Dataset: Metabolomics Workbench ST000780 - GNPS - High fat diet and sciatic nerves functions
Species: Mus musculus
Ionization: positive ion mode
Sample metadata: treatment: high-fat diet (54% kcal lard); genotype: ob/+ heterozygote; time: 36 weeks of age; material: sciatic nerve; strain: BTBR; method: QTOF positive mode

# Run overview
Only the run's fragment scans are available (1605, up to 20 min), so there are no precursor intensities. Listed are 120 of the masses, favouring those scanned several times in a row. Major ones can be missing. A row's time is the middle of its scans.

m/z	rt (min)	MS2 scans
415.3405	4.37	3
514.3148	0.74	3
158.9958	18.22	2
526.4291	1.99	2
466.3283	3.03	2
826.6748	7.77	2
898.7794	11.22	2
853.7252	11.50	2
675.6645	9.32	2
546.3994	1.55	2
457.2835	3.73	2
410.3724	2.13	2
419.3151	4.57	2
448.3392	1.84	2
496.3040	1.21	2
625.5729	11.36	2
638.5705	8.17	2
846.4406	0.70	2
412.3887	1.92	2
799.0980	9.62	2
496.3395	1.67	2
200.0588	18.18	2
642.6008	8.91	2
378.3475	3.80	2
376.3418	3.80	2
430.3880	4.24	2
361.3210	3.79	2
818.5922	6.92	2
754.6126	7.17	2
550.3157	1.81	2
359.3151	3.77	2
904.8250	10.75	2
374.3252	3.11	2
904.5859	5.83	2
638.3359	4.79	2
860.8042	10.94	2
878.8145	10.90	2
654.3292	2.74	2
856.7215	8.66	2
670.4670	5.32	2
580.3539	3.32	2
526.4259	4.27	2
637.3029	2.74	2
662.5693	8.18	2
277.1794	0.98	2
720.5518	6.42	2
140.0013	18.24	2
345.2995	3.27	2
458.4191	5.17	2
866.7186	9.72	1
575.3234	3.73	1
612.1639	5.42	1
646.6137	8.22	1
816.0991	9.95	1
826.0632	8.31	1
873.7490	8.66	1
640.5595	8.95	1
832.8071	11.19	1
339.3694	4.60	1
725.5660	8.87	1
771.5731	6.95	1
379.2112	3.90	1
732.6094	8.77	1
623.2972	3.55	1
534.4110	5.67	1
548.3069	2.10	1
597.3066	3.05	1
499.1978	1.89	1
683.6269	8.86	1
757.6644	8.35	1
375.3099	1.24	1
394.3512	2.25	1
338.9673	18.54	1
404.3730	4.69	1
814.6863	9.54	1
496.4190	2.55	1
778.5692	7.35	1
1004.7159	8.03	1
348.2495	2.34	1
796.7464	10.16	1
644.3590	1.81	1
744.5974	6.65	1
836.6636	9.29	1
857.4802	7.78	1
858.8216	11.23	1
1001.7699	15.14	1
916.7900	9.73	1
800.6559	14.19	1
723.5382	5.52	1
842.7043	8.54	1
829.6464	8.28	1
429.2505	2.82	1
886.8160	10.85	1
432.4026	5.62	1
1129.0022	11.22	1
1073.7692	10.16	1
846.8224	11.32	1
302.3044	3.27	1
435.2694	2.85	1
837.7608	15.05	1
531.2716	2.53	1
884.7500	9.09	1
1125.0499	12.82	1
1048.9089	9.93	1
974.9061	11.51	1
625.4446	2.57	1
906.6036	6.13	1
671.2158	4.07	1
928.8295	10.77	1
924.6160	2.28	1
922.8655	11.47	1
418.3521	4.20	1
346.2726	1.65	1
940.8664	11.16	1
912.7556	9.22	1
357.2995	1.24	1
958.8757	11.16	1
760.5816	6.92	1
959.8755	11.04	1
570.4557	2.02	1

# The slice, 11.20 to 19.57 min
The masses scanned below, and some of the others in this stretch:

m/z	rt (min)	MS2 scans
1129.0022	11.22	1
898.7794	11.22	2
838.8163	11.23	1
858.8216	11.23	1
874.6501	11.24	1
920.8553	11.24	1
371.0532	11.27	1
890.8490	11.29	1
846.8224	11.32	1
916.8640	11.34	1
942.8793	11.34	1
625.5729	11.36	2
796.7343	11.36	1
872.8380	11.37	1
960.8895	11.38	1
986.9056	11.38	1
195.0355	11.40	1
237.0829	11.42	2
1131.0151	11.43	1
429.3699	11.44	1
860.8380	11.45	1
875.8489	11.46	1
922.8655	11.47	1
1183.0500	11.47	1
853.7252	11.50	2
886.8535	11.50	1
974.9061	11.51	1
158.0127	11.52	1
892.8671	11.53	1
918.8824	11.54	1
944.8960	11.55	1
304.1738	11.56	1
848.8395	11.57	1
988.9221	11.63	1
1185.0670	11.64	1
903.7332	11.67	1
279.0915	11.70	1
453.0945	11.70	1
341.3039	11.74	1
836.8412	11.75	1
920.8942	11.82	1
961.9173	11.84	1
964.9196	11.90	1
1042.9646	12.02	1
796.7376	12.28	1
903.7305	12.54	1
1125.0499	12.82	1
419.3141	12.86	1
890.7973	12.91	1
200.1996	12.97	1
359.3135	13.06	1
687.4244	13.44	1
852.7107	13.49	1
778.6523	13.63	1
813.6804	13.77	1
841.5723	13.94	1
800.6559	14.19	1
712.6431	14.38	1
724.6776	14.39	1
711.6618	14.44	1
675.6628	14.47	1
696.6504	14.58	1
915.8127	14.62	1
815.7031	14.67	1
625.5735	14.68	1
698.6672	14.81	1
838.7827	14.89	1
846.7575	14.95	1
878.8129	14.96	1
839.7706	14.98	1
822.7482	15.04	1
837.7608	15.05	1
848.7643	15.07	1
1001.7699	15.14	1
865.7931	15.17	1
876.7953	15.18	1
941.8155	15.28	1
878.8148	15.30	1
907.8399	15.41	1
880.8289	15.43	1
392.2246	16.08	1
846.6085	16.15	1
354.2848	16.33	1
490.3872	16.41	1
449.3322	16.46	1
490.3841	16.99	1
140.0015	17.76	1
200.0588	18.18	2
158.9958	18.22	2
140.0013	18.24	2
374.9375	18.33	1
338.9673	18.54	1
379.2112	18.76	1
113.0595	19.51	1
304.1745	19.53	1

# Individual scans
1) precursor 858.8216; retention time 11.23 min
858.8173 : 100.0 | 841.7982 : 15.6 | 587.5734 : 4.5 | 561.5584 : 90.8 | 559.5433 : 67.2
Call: Losses from the precursor: NH3 to 841.7982. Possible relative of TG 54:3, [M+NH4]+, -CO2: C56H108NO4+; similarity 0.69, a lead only.

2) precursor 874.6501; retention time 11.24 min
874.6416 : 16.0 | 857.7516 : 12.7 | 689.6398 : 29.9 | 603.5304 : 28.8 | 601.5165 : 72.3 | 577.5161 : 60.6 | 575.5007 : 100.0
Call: Fragment formulas: 601.5165 C39H69O4+, 577.5161 C37H69O4+, 575.5007 C37H67O4+. Best ion formula, uncertain: C48H93NO10P+.

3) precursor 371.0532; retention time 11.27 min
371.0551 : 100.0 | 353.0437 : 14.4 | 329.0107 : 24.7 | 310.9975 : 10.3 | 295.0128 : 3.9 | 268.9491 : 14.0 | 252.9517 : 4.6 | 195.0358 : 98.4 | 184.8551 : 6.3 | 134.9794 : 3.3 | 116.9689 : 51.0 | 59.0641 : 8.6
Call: Reads as metal adduct ion.

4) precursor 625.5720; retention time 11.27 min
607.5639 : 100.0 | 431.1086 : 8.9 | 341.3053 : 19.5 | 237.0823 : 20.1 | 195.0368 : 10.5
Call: Losses from the precursor: H2O to 607.5639. Best ion formula, uncertain: C39H77O5+.

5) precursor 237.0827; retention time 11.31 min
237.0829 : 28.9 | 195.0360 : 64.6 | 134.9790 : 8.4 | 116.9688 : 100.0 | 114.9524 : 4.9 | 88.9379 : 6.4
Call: Reads as inorganic or metal-containing ion.

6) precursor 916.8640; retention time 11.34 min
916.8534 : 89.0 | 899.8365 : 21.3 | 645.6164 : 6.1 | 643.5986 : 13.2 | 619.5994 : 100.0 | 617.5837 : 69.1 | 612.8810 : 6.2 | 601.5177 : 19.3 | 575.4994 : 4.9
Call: Peaks explained: 619.5994 C41H79O3+, 617.5837 C41H77O3+. Best ion formula, uncertain: C59H114NO5+.

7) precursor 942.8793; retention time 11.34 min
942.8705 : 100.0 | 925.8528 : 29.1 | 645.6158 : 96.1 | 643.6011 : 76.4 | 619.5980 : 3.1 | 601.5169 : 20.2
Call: Losses from the precursor: NH3 to 925.8528.

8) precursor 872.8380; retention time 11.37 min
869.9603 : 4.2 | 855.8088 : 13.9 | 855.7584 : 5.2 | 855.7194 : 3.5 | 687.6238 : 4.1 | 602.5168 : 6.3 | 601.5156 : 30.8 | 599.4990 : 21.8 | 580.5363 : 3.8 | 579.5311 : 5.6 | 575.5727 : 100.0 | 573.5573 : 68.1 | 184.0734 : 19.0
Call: Best ion formula, uncertain: C57H110NO4+. Another ion of the same compound would help confirm this.

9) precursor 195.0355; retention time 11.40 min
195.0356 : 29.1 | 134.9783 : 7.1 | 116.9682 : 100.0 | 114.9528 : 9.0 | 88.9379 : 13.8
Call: Reads as inorganic or metal-containing ion.

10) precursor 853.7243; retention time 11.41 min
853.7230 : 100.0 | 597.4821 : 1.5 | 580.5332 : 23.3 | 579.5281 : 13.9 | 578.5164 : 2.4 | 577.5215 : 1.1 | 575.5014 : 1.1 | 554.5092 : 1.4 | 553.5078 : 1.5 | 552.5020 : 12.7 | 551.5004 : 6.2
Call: Best ion formula, uncertain: C53H98NaO6+. Another ion of the same compound would help confirm this.

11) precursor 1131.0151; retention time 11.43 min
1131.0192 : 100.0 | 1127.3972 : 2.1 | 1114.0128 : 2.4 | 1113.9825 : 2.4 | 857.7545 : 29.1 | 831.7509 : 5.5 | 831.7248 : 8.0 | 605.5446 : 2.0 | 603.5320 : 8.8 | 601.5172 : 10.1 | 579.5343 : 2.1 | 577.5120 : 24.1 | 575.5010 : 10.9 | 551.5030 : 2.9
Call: Likely formula C71H132O8 ([M+NH4]+, ion C71H136NO8+).

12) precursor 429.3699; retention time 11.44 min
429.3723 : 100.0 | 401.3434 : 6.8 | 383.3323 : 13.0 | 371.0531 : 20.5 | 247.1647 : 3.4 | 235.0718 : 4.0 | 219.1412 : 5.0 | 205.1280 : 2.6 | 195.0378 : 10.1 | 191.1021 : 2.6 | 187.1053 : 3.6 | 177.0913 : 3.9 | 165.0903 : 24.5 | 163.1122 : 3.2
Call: Likely formula C29H48O2 ([M+H]+, ion C29H49O2+).

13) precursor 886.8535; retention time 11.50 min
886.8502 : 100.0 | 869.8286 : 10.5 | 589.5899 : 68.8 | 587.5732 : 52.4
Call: Losses from the precursor: NH3 to 869.8286. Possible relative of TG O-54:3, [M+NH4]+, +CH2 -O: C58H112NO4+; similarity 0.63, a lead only.

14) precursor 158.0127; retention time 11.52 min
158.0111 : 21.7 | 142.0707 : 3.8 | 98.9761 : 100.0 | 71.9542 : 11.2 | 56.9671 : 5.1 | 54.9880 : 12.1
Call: Reads as inorganic or metal-containing ion.

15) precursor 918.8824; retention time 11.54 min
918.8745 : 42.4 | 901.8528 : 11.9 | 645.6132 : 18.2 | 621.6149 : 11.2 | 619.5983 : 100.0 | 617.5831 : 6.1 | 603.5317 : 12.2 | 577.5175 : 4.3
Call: Best ion formula, uncertain: C59H116NO5+. A better scan would help confirm this.

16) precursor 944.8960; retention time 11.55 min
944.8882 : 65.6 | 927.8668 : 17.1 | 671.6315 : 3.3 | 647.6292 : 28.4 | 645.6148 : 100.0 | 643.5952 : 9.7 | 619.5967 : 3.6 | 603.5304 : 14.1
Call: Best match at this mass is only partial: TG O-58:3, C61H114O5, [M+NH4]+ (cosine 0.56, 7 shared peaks).

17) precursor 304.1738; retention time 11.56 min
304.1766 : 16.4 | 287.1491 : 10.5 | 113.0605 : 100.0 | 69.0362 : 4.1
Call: Losses from the precursor: NH3 to 287.1491. Assigned ions: 287.1491 C14H23O6+, 113.0605 C6H9O2+. [M+NH4]+ of C14H22O6; a weak lead is C=C(C)C(=O)OCCOCCOCCOC(=O)C(=C)C or something close to it. Class: Carboxylic acids and derivatives.
Ranked candidates for C14H22O6 [M+NH4]+: C=C(C)C(=O)OCCOCCOCCOC(=O)C(=C)C: 47%; none of these: 53%

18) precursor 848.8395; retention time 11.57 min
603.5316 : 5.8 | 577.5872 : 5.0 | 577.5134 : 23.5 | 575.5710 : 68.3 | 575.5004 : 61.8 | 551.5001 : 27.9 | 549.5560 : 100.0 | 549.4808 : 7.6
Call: Best ion formula, uncertain: C55H110NO4+. Another ion of the same compound would help confirm this.

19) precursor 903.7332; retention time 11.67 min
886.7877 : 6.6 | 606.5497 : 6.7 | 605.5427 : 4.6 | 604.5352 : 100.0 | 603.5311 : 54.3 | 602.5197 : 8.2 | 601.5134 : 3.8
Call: Best ion formula, uncertain: C57H100NaO6+. Another ion of the same compound would help confirm this.

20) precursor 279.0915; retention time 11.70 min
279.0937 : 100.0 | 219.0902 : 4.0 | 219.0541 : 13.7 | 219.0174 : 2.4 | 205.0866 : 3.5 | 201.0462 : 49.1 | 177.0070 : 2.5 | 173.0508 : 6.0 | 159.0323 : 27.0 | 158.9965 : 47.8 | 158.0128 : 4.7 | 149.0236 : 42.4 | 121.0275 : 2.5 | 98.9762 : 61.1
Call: Losses from the precursor: C6H6 to 201.0462. The ion is C18H16OP+. Much of the strong signal is not assigned to this ion.

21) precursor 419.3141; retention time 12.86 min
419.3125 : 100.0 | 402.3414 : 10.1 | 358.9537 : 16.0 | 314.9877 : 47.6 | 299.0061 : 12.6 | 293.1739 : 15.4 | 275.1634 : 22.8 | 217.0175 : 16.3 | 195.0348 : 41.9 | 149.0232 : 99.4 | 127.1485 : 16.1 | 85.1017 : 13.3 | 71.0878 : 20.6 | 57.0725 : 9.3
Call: Assigned product ions: 293.1739 C17H25O4+, 275.1634 C17H23O3+, 149.0232 C8H5O3+, 127.1485 C9H19+, 85.1017 C6H13+. Likely Diisononyl phthalate, CC(C)CCCCCCOC(=O)c1ccccc1C(=O)OCCCCCCC(C)C or a close isomer (C26H42O4, [M+H]+). Class: Benzene and substituted derivatives.
Ranked candidates for C26H42O4 [M+H]+: Diisononyl phthalate, CC(C)CCCCCCOC(=O)c1ccccc1C(=O)OCCCCCCC(C)C: 27%; Bis(3,5,5-trimethylhexyl) phthalate, CC(CCOC(=O)c1ccccc1C(=O)OCCC(C)CC(C)(C)C)CC(C)(C)C: 7%; Dinonyl phthalate, CCCCCCCCCOC(=O)c1ccccc1C(=O)OCCCCCCCCC: 4%; none of these: 62%

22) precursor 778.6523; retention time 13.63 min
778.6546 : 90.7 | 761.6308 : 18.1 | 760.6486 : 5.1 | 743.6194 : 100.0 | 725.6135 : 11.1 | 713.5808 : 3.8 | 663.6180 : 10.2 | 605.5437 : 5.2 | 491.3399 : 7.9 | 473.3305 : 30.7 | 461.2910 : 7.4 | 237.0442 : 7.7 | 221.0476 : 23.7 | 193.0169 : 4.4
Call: Losses from the precursor: NH3 to 761.6308, H2O + NH3 to 743.6194. Best ion formula, uncertain: C47H88NO7+. The call may need more than this one scan.

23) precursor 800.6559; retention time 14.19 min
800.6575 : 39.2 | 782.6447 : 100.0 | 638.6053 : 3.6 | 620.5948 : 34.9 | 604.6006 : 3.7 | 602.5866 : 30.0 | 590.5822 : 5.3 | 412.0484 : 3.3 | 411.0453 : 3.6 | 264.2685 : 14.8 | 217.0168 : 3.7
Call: Losses from the precursor: C6H12O6 to 620.5948. The ion is C46H90NO9+.

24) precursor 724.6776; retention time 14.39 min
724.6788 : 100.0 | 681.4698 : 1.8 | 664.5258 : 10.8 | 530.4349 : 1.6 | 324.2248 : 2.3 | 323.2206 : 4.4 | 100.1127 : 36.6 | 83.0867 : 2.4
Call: Formula candidates: C45H90NO5+ 0.71. Assuming C45H90NO5+: assigned product ions: 323.2206 C19H31O4+, 83.0867 C6H11+.

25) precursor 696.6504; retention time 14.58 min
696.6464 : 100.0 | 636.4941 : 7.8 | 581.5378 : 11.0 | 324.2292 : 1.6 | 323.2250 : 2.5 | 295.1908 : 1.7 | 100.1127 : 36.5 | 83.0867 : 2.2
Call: Fragment formulas: 295.1908 C17H27O4+, 100.1127 C6H14N+. Best ion formula, uncertain: C43H86NO5+.
Ranked candidates for C43H85NO5 [M+H]+: CC(C)CCC(COC(=O)CCCCCCCC(CCCCCCCC(=O)OCC(CCC(C)C)C(C)C)OCCCCN(C)C)C(C)C: 12%; CCCCCCCCCCCCCCCCCC(=O)OCC(COCCN(CC)CC)OC(=O)CCCCCCCCCCCCCCC (in silico): 4%; none of these: 84%

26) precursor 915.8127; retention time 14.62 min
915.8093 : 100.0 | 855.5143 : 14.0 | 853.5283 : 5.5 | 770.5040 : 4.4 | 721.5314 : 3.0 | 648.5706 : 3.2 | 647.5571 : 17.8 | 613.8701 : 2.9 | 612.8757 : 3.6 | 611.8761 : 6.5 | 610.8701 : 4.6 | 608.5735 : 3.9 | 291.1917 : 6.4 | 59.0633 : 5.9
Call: Best ion formula, uncertain: C57H107N2O6+. Another ion of the same compound would help confirm this.

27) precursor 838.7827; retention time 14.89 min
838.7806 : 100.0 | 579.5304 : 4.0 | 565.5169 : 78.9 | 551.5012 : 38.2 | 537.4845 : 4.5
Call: Assigned product ions: 565.5169 C36H69O4+, 551.5012 C35H67O4+, 537.4845 C34H65O4+. Level 3: TG 49:0 | C52H100O6 | [M+NH4]+. Only the total of carbons and double bonds is known.

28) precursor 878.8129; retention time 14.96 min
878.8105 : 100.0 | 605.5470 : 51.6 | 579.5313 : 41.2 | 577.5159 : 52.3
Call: Fragments: 605.5470 C39H73O4+, 579.5313 C37H71O4+, 577.5159 C37H69O4+. [M+NH4]+ of TG 52:1, C55H104O6 (rule-based lipid annotation).

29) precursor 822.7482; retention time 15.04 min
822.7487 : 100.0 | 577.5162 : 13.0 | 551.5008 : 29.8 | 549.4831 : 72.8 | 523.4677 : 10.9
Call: Fragment formulas: 577.5162 C37H69O4+, 551.5008 C35H67O4+. [M+NH4]+ of TG 48:1, C51H96O6 (rule-based lipid annotation).

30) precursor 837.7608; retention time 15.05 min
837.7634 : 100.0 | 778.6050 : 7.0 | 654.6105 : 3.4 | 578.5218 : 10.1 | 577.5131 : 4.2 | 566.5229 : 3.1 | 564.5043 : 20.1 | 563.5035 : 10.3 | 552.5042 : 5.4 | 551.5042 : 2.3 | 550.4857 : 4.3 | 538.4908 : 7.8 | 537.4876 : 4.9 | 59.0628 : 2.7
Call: The ion is C51H101N2O6+. Another ion of the same compound would help confirm this.

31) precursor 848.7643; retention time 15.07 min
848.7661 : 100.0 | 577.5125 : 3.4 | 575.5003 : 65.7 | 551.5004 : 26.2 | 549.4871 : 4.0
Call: Peaks explained: 575.5003 C37H67O4+, 551.5004 C35H67O4+, 549.4871 C35H65O4+. Lipid: TG 50:2 (C53H98O6, [M+NH4]+).

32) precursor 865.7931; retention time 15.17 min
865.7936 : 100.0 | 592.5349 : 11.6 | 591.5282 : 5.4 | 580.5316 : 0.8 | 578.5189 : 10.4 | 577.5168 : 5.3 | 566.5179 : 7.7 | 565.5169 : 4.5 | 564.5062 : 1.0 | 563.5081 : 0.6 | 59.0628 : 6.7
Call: Best ion formula, uncertain: C53H105N2O6+. Another ion of the same compound would help confirm this.

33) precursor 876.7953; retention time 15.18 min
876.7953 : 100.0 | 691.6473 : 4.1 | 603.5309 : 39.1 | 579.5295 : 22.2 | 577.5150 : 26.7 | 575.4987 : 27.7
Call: Best ion formula, uncertain: C55H104NO6+. The selected precursor is its M+2 isotope peak.

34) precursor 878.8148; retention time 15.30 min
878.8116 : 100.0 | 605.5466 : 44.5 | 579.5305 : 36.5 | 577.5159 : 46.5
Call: Assigned ions: 605.5466 C39H73O4+, 577.5159 C37H69O4+. Lipid: TG 52:1 (C55H104O6, [M+NH4]+).

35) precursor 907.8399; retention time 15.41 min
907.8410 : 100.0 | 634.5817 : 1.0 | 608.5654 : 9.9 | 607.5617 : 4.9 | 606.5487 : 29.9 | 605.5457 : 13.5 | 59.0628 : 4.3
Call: Best ion formula, uncertain: C56H111N2O6+. Another ion of the same compound would help confirm this.

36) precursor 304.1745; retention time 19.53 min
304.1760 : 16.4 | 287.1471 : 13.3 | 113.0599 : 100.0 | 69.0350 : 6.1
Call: Fragment formulas: 287.1471 C14H23O6+, 113.0599 C6H9O2+. The ion is C14H26NO6+. Class: Carboxylic acids and derivatives.

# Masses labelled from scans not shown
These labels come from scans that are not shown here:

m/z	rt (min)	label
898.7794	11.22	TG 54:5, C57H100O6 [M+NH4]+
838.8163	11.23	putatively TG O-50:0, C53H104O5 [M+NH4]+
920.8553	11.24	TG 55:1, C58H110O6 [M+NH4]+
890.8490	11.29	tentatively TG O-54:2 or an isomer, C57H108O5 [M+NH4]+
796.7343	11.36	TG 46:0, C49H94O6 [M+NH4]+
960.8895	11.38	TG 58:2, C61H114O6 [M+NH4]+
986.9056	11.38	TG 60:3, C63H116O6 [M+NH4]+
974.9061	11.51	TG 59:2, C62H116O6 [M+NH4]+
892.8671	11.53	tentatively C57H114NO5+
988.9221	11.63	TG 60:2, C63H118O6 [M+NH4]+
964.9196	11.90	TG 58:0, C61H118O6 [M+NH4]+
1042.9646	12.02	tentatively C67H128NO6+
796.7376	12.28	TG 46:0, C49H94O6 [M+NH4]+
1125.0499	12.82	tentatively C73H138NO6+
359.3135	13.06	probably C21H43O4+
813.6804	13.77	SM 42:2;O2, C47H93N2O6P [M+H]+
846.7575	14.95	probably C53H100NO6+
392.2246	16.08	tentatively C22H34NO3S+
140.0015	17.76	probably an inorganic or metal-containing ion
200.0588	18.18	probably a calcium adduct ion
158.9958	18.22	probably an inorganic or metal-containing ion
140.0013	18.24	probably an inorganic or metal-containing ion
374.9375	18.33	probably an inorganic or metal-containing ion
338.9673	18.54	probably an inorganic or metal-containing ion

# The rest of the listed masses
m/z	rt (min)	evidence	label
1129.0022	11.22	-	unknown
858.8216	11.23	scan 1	unknown
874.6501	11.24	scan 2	tentatively C48H93NO10P+
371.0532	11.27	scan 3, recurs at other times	probably a metal adduct ion (perhaps background, or a peak's tail)
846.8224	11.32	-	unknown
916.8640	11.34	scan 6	tentatively C59H114NO5+
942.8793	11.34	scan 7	unknown
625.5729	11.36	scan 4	tentatively C39H77O5+
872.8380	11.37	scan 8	tentatively C57H110NO4+
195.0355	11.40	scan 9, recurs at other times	probably an inorganic or metal-containing ion (perhaps background, or a peak's tail)
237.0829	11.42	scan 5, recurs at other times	probably an inorganic or metal-containing ion (perhaps background, or a peak's tail)
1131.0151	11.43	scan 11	probably C71H132O8 [M+NH4]+
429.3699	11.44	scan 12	probably C29H48O2 [M+H]+
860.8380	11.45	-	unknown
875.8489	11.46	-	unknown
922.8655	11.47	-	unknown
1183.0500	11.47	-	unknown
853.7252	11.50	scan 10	tentatively C53H98NaO6+
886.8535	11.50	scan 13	unknown
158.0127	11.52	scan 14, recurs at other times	probably an inorganic or metal-containing ion (perhaps background, or a peak's tail)
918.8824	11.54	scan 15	tentatively C59H116NO5+
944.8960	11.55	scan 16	unknown
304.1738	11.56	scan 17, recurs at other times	tentatively C=C(C)C(=O)OCCOCCOCCOC(=O)C(=C)C or an isomer, C14H22O6 [M+NH4]+, usually a lab contaminant (perhaps background, or a peak's tail)
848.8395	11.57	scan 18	tentatively C55H110NO4+
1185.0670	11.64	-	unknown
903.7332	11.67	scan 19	tentatively C57H100NaO6+
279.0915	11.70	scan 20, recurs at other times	probably C18H16OP+ (the spectrum may be mixed) (perhaps background, or a peak's tail)
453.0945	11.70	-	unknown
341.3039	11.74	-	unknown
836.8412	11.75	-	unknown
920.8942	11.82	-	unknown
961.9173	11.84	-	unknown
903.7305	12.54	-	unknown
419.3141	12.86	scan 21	likely Diisononyl phthalate or an isomer, C26H42O4 [M+H]+, usually a lab contaminant
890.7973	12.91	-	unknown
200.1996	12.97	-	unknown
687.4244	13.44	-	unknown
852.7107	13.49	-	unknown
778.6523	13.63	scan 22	tentatively C47H88NO7+
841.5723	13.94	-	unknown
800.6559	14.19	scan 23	probably C46H90NO9+
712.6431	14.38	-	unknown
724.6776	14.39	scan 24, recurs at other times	unknown (perhaps background, or a peak's tail)
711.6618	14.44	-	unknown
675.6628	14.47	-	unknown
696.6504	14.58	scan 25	tentatively C43H86NO5+
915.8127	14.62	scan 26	tentatively C57H107N2O6+
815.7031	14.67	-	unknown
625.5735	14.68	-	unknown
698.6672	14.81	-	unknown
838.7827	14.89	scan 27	TG 49:0, C52H100O6 [M+NH4]+
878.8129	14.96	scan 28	TG 52:1, C55H104O6 [M+NH4]+
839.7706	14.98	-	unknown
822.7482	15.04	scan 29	TG 48:1, C51H96O6 [M+NH4]+
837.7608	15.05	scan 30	probably C51H101N2O6+
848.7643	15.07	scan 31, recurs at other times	TG 50:2, C53H98O6 [M+NH4]+ (perhaps background, or a peak's tail)
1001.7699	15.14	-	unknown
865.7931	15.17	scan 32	tentatively C53H105N2O6+
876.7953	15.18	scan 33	perhaps an isotope peak of C55H104NO6+
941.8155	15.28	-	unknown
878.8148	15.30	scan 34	TG 52:1, C55H104O6 [M+NH4]+
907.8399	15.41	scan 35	tentatively C56H111N2O6+
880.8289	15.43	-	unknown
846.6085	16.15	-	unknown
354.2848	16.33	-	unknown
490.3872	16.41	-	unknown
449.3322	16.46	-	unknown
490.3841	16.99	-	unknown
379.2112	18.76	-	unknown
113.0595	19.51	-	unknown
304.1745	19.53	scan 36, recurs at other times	C14H26NO6+ (perhaps background, or a peak's tail)